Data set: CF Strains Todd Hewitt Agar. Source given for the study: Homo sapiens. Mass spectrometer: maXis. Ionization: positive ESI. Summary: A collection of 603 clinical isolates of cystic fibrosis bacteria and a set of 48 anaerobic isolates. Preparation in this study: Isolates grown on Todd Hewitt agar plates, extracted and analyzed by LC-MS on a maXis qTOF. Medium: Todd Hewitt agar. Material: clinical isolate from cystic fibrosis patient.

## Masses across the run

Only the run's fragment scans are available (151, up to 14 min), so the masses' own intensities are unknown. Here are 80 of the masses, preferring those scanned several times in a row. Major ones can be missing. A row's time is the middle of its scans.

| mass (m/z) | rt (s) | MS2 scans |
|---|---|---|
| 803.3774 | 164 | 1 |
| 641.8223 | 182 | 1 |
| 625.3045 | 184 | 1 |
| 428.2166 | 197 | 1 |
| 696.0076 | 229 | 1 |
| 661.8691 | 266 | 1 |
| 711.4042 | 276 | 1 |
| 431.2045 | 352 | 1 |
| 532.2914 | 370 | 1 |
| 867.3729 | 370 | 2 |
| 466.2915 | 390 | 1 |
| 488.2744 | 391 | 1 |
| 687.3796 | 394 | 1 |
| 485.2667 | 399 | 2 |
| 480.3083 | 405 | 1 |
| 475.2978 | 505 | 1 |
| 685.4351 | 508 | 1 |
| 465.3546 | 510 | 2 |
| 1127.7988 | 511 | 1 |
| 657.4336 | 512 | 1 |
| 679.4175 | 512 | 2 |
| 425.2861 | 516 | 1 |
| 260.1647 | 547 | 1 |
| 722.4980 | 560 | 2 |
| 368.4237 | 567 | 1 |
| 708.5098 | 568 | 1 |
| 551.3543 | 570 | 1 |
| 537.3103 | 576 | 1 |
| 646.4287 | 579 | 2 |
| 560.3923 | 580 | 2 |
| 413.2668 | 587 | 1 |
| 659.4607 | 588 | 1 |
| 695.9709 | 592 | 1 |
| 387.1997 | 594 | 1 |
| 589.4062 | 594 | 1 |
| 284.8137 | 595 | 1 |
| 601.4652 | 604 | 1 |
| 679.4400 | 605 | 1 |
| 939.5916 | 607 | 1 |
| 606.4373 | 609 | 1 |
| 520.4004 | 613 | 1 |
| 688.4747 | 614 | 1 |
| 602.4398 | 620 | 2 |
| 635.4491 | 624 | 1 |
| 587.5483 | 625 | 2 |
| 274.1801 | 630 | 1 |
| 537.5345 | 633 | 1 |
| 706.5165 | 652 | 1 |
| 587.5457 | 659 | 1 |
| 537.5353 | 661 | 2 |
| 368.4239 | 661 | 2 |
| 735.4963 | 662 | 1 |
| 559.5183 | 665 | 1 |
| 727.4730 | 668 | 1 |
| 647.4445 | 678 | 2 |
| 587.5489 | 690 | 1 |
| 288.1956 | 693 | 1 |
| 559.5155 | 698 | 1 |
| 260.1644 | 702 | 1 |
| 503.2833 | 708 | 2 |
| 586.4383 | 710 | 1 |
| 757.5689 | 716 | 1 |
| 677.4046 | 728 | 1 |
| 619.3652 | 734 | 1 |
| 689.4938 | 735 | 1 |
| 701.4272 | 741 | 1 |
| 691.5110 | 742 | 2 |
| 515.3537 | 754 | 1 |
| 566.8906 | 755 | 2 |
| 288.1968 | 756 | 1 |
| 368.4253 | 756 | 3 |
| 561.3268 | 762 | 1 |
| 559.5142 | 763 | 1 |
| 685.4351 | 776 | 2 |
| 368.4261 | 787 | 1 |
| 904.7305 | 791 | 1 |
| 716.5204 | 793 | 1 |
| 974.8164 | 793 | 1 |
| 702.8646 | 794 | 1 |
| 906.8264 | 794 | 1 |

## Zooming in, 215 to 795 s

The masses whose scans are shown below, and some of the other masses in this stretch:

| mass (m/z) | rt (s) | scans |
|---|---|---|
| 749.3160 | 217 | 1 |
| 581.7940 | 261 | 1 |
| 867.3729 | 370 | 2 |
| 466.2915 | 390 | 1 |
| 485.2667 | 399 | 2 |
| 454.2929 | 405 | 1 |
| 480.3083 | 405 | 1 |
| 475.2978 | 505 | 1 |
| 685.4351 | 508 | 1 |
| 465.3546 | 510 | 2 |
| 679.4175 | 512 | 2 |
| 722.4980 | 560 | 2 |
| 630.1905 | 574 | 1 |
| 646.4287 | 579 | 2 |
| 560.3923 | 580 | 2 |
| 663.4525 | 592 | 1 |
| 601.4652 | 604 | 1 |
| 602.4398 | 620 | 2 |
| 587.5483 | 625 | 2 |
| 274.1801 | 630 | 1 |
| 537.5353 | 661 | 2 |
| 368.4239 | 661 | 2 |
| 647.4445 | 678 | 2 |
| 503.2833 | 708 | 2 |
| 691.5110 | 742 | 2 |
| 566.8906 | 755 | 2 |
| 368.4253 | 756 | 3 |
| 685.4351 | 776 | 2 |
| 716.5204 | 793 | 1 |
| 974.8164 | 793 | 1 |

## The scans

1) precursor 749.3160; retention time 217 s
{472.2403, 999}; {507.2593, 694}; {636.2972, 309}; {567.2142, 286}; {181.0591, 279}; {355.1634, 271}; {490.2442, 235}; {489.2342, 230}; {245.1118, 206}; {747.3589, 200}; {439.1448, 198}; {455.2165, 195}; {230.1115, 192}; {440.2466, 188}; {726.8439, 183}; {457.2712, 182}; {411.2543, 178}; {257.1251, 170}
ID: No confident match or formula.

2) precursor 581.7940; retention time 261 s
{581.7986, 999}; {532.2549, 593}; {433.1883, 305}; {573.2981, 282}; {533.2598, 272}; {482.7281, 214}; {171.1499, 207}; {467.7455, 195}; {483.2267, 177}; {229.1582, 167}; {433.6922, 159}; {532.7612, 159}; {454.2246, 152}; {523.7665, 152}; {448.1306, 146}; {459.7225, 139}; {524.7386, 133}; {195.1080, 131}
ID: Fragments with one fitting formula: 171.1499 C9H19N2O+.

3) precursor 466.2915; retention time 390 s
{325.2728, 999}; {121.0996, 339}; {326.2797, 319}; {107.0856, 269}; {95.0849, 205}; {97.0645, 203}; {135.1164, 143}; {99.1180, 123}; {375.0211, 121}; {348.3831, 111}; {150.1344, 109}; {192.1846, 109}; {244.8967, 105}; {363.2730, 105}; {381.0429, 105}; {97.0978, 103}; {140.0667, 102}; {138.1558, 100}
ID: Fragments are those of a lysophosphatidylethanolamine. Mass fits LPE 17:1, C22H44NO7P, as [M+H]+.
Peaks: 325.2728: C20H37O3+; 135.1164: C10H15+; 121.0996: C9H13+; 107.0856: C8H11+; 97.0645: C6H9O+; 95.0849: C7H11+

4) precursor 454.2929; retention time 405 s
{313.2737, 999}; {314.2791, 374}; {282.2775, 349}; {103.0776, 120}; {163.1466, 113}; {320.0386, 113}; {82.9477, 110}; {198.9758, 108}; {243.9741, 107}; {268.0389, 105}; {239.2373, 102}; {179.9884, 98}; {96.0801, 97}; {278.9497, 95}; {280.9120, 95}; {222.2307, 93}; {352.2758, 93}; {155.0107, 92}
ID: Fragments are those of a lysophosphatidylethanolamine. Mass fits LPE 16:0, C21H44NO7P, as [M+H]+.
Peaks: 313.2737: C19H37O3+; 282.2775: C18H36NO+; 239.2373: C16H31O+; 163.1466: C12H19+; 155.0107: C3H8O5P+; 96.0801: C6H10N+

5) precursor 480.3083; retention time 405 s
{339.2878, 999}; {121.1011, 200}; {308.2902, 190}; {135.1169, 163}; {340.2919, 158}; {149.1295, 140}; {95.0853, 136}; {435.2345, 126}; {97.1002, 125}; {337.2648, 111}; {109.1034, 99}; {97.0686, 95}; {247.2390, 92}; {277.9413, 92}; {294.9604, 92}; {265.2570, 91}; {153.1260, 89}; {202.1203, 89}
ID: [M+H]+ of LPE 18:1, C23H46NO7P (rule-based lipid annotation). Double-bond position and branching are not determined.
Peaks: 339.2878: C21H39O3+; 202.1203: C13H16NO+; 153.1260: C10H17O+; 135.1169: C10H15+; 121.1011: C9H13+; 97.1002: C7H13+; 95.0853: C7H11+

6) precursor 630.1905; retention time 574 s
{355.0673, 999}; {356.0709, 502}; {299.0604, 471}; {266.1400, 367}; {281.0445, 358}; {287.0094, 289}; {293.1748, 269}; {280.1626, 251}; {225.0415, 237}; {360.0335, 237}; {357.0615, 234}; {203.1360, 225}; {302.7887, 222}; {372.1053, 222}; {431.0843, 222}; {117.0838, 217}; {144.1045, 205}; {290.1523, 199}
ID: Unknown.

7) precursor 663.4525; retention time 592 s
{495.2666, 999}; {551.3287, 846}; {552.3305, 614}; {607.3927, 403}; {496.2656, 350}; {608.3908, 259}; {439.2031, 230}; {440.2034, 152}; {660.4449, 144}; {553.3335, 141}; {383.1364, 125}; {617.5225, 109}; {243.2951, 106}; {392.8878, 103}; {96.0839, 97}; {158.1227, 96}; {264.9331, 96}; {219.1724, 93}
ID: Formula C42H63O4P, ion [M+H]+. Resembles Tris(2,4-di-tert-butylphenyl)phosphate (CC(C)(C)c1ccc(OP(=O)(Oc2ccc(C(C)(C)C)cc2C(C)(C)C)Oc2ccc(C(C)(C)C)cc2C(C)(C)C)c(C(C)(C)C)c1) but not peak for peak; possibly an isomer. (Organic phosphoric acids and derivatives).
Peaks: 607.3927: C38H56O4P+ loss of C4H8; 551.3287: C34H48O4P+; 495.2666: C30H40O4P+; 439.2031: C26H32O4P+; 383.1364: C22H24O4P+

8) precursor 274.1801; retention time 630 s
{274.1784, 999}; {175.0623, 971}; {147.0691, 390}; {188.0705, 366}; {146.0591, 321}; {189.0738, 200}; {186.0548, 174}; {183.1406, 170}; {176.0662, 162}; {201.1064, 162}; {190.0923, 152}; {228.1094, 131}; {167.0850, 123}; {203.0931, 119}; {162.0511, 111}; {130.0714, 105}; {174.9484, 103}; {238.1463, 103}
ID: C17H24NO2+; most likely C17H23NO2 as [M+H]+. No structure assigned.

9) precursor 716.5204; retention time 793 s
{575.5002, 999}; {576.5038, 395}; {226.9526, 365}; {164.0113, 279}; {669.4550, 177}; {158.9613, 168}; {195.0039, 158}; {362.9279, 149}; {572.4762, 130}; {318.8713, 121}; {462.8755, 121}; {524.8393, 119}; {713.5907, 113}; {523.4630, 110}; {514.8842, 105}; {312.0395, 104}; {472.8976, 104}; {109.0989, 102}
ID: Lipid: PE 34:2 (C39H74NO8P, [M+H]+).
Peaks: 575.5002: C37H67O4+; 572.4762: C33H67NO4P+; 195.0039: C5H8O6P+

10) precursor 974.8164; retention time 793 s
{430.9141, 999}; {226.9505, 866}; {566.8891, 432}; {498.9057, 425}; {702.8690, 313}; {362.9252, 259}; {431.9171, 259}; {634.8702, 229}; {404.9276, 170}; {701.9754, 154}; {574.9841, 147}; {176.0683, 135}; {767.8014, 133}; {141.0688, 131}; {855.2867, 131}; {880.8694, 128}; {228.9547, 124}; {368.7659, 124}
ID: Ion formula probably C63H108NO6+. Much of the strong signal is not assigned to this ion.

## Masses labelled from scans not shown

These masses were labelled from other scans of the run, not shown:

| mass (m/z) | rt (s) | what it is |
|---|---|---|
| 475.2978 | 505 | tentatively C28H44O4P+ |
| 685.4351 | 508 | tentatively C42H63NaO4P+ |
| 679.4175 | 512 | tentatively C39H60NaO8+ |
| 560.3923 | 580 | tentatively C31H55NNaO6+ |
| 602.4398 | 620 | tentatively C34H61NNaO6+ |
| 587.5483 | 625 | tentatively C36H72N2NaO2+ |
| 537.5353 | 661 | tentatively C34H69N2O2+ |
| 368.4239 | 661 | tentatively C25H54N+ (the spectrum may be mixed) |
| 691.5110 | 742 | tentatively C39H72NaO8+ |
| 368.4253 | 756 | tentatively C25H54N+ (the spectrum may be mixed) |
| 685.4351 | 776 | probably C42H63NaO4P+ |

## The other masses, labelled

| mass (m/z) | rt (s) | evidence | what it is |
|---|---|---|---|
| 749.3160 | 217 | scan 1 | no label |
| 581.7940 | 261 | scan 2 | no label |
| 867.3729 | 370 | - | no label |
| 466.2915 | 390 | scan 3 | LPE 17:1, C22H44NO7P [M+H]+ |
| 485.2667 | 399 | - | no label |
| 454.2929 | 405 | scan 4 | LPE 16:0, C21H44NO7P [M+H]+ |
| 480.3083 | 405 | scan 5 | LPE 18:1, C23H46NO7P [M+H]+ |
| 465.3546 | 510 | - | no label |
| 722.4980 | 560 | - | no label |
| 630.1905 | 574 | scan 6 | no label |
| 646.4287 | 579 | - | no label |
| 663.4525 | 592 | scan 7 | tentatively Tris(2,4-di-tert-butylphenyl)phosphate or an isomer, C42H63O4P [M+H]+, usually a lab contaminant |
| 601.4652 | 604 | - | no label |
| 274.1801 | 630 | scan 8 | probably C17H23NO2 [M+H]+ |
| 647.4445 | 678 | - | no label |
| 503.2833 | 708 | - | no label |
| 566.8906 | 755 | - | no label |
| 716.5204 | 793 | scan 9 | PE 34:2, C39H74NO8P [M+H]+ |
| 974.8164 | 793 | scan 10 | tentatively C63H108NO6+ (the spectrum may be mixed) |